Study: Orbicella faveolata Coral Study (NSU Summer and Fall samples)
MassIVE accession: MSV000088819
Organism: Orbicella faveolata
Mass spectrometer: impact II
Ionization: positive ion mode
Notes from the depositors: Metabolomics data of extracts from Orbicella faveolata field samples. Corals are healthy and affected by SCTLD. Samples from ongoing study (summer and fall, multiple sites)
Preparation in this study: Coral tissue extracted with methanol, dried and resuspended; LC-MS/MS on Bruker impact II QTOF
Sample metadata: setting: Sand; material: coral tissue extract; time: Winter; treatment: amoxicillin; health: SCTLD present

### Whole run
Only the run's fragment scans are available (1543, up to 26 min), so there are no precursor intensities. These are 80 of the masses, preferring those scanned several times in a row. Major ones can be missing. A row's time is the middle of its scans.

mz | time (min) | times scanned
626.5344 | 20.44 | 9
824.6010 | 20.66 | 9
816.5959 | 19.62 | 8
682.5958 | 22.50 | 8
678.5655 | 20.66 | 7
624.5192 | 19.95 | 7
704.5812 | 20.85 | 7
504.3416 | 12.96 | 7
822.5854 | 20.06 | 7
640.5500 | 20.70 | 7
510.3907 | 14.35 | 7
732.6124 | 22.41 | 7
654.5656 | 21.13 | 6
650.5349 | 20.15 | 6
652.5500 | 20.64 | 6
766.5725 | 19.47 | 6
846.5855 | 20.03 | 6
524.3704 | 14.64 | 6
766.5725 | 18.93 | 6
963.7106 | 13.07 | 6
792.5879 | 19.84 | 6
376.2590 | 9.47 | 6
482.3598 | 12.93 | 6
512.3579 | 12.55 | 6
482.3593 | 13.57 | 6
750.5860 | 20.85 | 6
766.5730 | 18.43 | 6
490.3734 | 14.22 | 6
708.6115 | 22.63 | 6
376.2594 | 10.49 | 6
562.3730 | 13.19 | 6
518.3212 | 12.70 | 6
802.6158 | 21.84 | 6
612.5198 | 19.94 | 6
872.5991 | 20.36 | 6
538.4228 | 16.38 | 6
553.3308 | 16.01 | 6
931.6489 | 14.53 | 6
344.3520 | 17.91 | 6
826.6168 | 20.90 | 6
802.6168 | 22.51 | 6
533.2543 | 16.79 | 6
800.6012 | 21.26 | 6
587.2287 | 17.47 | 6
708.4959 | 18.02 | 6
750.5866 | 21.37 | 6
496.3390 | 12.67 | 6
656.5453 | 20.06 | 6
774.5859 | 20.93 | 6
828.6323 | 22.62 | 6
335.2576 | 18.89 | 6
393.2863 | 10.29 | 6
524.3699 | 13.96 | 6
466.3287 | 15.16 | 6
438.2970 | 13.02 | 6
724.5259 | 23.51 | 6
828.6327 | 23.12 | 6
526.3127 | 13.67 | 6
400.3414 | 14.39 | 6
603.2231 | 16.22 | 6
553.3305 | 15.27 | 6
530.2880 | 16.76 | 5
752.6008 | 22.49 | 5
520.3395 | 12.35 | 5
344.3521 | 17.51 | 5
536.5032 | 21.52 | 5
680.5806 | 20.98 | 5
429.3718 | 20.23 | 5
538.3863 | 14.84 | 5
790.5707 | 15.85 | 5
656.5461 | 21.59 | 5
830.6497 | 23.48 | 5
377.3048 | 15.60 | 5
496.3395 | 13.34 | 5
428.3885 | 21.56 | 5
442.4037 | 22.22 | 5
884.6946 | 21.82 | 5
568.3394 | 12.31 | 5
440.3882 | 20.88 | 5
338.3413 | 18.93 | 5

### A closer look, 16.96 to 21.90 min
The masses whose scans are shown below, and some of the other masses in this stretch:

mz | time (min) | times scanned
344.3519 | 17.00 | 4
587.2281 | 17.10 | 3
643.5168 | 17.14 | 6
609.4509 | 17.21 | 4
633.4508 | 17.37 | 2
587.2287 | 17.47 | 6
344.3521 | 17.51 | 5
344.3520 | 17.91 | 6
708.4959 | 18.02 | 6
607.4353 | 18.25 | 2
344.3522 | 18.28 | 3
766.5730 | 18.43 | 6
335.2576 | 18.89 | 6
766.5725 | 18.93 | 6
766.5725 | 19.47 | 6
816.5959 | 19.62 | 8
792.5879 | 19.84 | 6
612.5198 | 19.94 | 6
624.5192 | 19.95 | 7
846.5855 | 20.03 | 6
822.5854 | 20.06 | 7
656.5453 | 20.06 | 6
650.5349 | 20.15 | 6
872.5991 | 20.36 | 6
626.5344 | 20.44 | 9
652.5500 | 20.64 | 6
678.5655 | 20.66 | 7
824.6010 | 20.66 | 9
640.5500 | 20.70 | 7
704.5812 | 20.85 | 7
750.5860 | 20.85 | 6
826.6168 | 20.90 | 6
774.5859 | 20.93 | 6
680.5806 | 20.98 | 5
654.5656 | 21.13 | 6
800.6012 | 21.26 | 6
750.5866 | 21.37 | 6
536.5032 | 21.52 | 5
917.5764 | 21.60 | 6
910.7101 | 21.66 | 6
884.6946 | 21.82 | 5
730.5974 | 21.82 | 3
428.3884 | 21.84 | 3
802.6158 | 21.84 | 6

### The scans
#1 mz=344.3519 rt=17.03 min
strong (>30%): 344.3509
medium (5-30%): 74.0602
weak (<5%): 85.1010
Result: Likely formula C21H45NO2 ([M+H]+, ion C21H46NO2+).
Assigned peaks:
- 344.3509 = C21H46NO2+ (precursor)
- 85.1010 = C6H13+
- 74.0602 = C3H8NO+
Structure candidates for C21H45NO2 [M+H]+, most likely first:
- 1-amino-3-octadecoxypropan-2-ol, CCCCCCCCCCCCCCCCCCOCC(O)CN: 0.11
- 2-amino-3-octadecoxypropan-1-ol, CCCCCCCCCCCCCCCCCCOCC(N)CO: 0.04
- something else: 0.85

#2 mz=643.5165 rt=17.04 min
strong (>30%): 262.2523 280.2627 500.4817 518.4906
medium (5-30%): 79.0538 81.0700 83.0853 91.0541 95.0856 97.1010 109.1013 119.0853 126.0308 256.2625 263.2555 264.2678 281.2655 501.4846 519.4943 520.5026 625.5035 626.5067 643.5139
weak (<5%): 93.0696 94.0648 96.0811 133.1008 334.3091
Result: Likely formula C36H71N2O5P ([M+H]+, ion C36H72N2O5P+).

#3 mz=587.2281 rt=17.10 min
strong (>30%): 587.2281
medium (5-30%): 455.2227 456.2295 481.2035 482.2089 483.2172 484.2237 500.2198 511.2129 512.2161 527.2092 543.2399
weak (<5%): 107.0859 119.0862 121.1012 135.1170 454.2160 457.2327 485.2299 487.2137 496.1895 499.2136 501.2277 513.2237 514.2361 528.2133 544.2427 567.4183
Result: Best ion formula, uncertain: C35H31N4O5+. This scan alone may not settle the call.

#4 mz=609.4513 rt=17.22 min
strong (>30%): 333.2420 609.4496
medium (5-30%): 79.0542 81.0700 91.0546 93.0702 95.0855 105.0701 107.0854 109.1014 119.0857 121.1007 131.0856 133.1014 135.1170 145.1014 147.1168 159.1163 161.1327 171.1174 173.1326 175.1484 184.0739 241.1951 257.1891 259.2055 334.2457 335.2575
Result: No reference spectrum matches. Candidate ion formulas, none certain: C39H61O5+ 0.76. Top candidate: [M+H]+ of C39H60O5. Under C39H61O5+: fragment formulas: 335.2575 C21H35O3+, 333.2420 C21H33O3+, 259.2055 C18H27O+, 241.1951 C18H25+, 175.1484 C13H19+, 173.1326 C13H17+, 171.1174 C13H15+, 161.1327 C12H17+, 159.1163 C12H15+, 147.1168 C11H15+, 145.1014 C11H13+, 135.1170 C10H15+, 133.1014 C10H13+, 131.0856 C10H11+, 121.1007 C9H13+, 119.0857 C9H11+, 109.1014 C8H13+, 107.0854 C8H11+, 105.0701 C8H9+, 95.0855 C7H11+, 93.0702 C7H9+, 91.0546 C7H7+, 81.0700 C6H9+, 79.0542 C6H7+.

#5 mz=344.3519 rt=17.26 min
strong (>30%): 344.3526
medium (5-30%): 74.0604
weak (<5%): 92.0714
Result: Likely formula C21H45NO2 ([M+H]+, ion C21H46NO2+).
Assigned peaks:
- 344.3526 = C21H46NO2+ (precursor)
- 92.0714 = C3H10NO2+
- 74.0604 = C3H8NO+
Structure candidates for C21H45NO2 [M+H]+, most likely first:
- 1-amino-3-octadecoxypropan-2-ol, CCCCCCCCCCCCCCCCCCOCC(O)CN: 0.11
- 2-amino-3-octadecoxypropan-1-ol, CCCCCCCCCCCCCCCCCCOCC(N)CO: 0.04
- something else: 0.85

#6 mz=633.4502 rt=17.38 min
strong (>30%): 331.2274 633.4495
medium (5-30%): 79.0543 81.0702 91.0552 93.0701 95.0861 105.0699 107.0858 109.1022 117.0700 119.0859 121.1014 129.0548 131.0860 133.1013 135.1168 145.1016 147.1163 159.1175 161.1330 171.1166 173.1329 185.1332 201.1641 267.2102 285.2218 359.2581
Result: Best ion formula, uncertain: C41H61O5+.
Assigned peaks:
- 633.4495 = C41H61O5+ (precursor)
- 359.2581 = C23H35O3+
- 331.2274 = C21H31O3+
- 285.2218 = C20H29O+
- 267.2102 = C20H27+
- 201.1641 = C15H21+
- 185.1332 = C14H17+
- 173.1329 = C13H17+
- 171.1166 = C13H15+
- 161.1330 = C12H17+
- 159.1175 = C12H15+
- 147.1163 = C11H15+
- 145.1016 = C11H13+
- 135.1168 = C10H15+
- 133.1013 = C10H13+
- 131.0860 = C10H11+
- 129.0548 = C6H9O3+
- 121.1014 = C9H13+
- 119.0859 = C9H11+
- 117.0700 = C9H9+
- 109.1022 = C8H13+
- 107.0858 = C8H11+
- 105.0699 = C8H9+
- 95.0861 = C7H11+
- 93.0701 = C7H9+
- 91.0552 = C7H7+
- 81.0702 = C6H9+
- 79.0543 = C6H7+

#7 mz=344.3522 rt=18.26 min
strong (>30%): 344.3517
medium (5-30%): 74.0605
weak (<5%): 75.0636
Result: Likely formula C21H45NO2 ([M+H]+, ion C21H46NO2+).
Assigned peaks:
- 344.3517 = C21H46NO2+ (precursor)
- 74.0605 = C3H8NO+
Structure candidates for C21H45NO2 [M+H]+, most likely first:
- 1-amino-3-octadecoxypropan-2-ol, CCCCCCCCCCCCCCCCCCOCC(O)CN: 0.10
- 2-amino-3-octadecoxypropan-1-ol, CCCCCCCCCCCCCCCCCCOCC(N)CO: 0.04
- something else: 0.86

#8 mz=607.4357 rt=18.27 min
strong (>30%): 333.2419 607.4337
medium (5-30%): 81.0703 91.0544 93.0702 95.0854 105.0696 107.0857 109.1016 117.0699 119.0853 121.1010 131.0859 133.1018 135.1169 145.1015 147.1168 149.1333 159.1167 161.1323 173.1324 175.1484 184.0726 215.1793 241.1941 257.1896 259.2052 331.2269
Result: Best ion formula, uncertain: C39H59O5+.
Assigned peaks:
- 607.4337 = C39H59O5+ (precursor)
- 333.2419 = C21H33O3+
- 331.2269 = C21H31O3+
- 259.2052 = C18H27O+
- 257.1896 = C18H25O+
- 215.1793 = C16H23+
- 175.1484 = C13H19+
- 173.1324 = C13H17+
- 161.1323 = C12H17+
- 159.1167 = C12H15+
- 149.1333 = C11H17+
- 147.1168 = C11H15+
- 145.1015 = C11H13+
- 135.1169 = C10H15+
- 133.1018 = C10H13+
- 131.0859 = C10H11+
- 121.1010 = C9H13+
- 119.0853 = C9H11+
- 117.0699 = C9H9+
- 109.1016 = C8H13+
- 107.0857 = C8H11+
- 105.0696 = C8H9+
- 95.0854 = C7H11+
- 93.0702 = C7H9+
- 91.0544 = C7H7+
- 81.0703 = C6H9+

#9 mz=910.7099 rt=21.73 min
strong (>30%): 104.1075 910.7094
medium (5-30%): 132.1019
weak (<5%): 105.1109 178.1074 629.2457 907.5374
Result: Best ion formula, uncertain: C56H96NO8+.
Assigned peaks:
- 910.7094 = C56H96NO8+ (precursor)
- 178.1074 = C7H16NO4+
- 132.1019 = C6H14NO2+
- 104.1075 = C5H14NO+

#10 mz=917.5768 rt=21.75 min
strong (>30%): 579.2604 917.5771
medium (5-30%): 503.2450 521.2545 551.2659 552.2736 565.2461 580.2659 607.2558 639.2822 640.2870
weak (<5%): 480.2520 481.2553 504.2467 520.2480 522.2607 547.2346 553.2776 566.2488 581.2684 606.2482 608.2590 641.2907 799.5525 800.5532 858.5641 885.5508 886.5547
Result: Tentatively C=Cc1c(C)c2cc3nc(c4c5nc(cc6[nH]c(cc1[nH]2)c(C)c6CC)C(C)=C5C(=O)OC4(OC)C(=O)OC)C(CCC(=O)OCC=C(C)CCCC(C)CCCC(C)CCCC(C)C)C3C or a related isomer (C56H76N4O7, [M+H]+). This scan alone may not settle the call.
Assigned peaks:
- 917.5771 = C56H77N4O7+ (precursor)
- 885.5508 = C55H73N4O6+ loss of CH4O
- 639.2822 = C36H39N4O7+
- 607.2558 = C35H35N4O6+
- 606.2482 = C37H36NO7+
- 579.2604 = C34H35N4O5+
- 565.2461 = C33H33N4O5+
- 551.2659 = C33H35N4O4+
- 547.2346 = C33H31N4O4+
- 520.2480 = C34H34NO4+

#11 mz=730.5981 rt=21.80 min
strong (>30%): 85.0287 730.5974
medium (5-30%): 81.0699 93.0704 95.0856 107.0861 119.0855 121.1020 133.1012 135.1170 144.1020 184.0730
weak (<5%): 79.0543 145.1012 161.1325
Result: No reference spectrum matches. Candidate ion formulas, none certain: C45H80NO6+ 0.82. Under C45H80NO6+: assigned ions: 161.1325 C12H17+, 145.1012 C11H13+, 135.1170 C10H15+, 133.1012 C10H13+, 121.1020 C9H13+, 119.0855 C9H11+, 107.0861 C8H11+, 95.0856 C7H11+, 93.0704 C7H9+, 85.0287 C4H5O2+, 81.0699 C6H9+, 79.0543 C6H7+.

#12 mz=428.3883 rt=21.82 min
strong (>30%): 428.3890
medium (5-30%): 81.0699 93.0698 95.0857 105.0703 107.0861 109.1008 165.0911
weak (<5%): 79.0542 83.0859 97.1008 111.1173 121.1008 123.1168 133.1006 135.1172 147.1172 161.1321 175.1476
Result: Ion formula C29H50NO+; adduct and structure open. This scan alone may not settle the call.
Assigned peaks:
- 428.3890 = C29H50NO+ (precursor)
- 175.1476 = C13H19+
- 161.1321 = C12H17+
- 147.1172 = C11H15+
- 135.1172 = C10H15+
- 133.1006 = C10H13+
- 123.1168 = C9H15+
- 121.1008 = C9H13+
- 111.1173 = C8H15+
- 109.1008 = C8H13+
- 107.0861 = C8H11+
- 105.0703 = C8H9+
- 97.1008 = C7H13+
- 95.0857 = C7H11+
- 93.0698 = C7H9+
- 83.0859 = C6H11+
- 81.0699 = C6H9+
- 79.0542 = C6H7+

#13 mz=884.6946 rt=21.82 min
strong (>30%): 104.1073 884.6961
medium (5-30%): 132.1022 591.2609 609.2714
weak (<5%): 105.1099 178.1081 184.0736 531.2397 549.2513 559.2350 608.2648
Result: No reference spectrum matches. No confident formula. Fragments with one fitting formula: 132.1022 C6H14NO2+, 104.1073 C5H14NO+.

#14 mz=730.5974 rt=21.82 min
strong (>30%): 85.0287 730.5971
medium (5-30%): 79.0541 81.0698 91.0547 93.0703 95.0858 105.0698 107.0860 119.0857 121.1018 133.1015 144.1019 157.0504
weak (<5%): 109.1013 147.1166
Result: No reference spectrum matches. Candidate ion formulas, none certain: C45H80NO6+ 0.88. Under C45H80NO6+: fragments: 157.0504 C7H9O4+, 147.1166 C11H15+, 133.1015 C10H13+, 121.1018 C9H13+, 119.0857 C9H11+, 109.1013 C8H13+, 107.0860 C8H11+, 105.0698 C8H9+, 95.0858 C7H11+, 93.0703 C7H9+, 91.0547 C7H7+, 85.0287 C4H5O2+, 81.0698 C6H9+, 79.0541 C6H7+.

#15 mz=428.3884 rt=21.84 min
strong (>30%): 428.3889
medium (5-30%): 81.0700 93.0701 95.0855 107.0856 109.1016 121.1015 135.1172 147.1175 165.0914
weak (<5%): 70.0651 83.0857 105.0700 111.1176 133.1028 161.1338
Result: Ion formula C29H50NO+; adduct and structure open. This scan alone may not settle the call.
Assigned peaks:
- 428.3889 = C29H50NO+ (precursor)
- 147.1175 = C11H15+
- 135.1172 = C10H15+
- 121.1015 = C9H13+
- 111.1176 = C8H15+
- 109.1016 = C8H13+
- 107.0856 = C8H11+
- 105.0700 = C8H9+
- 95.0855 = C7H11+
- 93.0701 = C7H9+
- 83.0857 = C6H11+
- 81.0700 = C6H9+
- 70.0651 = C4H8N+
Structure candidates for C29H49NO [M+H]+, most likely first:
- CC(=O)NC1CCC2(C)C(=CCC3C2CCC2(C)C(C(C)CCCC(C)C)CCC32)C1: 0.09
- CCC1CCC2(C)C(CCC3C2CCC2(C)C3CC3OC4(CCC(C)CN4)C(C)C32)C1: 0.08
- CC1CCC2(C)CCC3(C)C(=CCC4C5(C)CCC(O)C(C)(N)C5CCC43C)C2C1C: 0.04
- CCC(CCC(C)C1CCC2C3CCC4=CC(=NO)CCC4(C)C3CCC12C)C(C)C: 0.04
- something else: 0.75

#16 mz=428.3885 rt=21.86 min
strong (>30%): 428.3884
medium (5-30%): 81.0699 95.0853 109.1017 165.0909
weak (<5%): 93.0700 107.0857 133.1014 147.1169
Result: Ion formula C29H50NO+; adduct and structure open. This scan alone may not settle the call.
Assigned peaks:
- 428.3884 = C29H50NO+ (precursor)
- 147.1169 = C11H15+
- 133.1014 = C10H13+
- 109.1017 = C8H13+
- 107.0857 = C8H11+
- 95.0853 = C7H11+
- 93.0700 = C7H9+
- 81.0699 = C6H9+

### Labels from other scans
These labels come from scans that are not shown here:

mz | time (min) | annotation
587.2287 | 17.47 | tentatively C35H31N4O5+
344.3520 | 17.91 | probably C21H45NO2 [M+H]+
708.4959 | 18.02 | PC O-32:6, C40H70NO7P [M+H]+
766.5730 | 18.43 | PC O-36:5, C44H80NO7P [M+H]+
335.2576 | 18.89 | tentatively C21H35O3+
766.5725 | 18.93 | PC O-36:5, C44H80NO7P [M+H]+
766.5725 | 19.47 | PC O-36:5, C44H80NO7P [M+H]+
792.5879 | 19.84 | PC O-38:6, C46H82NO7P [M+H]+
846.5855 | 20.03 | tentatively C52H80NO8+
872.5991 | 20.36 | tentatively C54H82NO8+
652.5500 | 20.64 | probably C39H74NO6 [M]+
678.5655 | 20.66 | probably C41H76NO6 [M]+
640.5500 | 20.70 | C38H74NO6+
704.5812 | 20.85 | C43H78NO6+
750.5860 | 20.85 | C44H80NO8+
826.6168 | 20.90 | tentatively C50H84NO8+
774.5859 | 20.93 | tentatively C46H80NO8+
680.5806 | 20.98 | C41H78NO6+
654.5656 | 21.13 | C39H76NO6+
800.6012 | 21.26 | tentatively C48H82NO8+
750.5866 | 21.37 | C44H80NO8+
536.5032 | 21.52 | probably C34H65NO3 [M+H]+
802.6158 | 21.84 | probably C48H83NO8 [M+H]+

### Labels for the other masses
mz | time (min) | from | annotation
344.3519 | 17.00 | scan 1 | probably C21H45NO2 [M+H]+
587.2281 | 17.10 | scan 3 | tentatively C35H31N4O5+
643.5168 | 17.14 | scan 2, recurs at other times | probably C36H71N2O5P [M+H]+ (perhaps background, or a peak's tail)
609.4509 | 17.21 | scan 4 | not assigned
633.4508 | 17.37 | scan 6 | tentatively C41H61O5+
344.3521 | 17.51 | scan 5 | probably C21H45NO2 [M+H]+
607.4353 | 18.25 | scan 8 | tentatively C39H59O5+
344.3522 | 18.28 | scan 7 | probably C21H45NO2 [M+H]+
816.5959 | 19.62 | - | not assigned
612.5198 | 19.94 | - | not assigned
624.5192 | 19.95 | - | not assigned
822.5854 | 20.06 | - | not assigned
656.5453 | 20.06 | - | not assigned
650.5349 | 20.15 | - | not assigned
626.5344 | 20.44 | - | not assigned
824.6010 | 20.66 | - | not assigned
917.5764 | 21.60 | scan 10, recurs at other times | tentatively C=Cc1c(C)c2cc3nc(c4c5nc(cc6[nH]c(cc1[nH]2)c(C)c6CC)C(C)=C5C(=O)OC4(OC)C(=O)OC)C(CCC(=O)OCC=C(C)CCCC(C)CCCC(C)CCCC(C)C)C3C or an isomer, C56H76N4O7 [M+H]+ (perhaps background, or a peak's tail)
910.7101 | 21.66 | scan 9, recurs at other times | tentatively C56H96NO8+ (perhaps background, or a peak's tail)
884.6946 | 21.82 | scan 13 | not assigned
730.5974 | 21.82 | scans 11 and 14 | not assigned
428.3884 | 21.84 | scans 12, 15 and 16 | probably C29H50NO+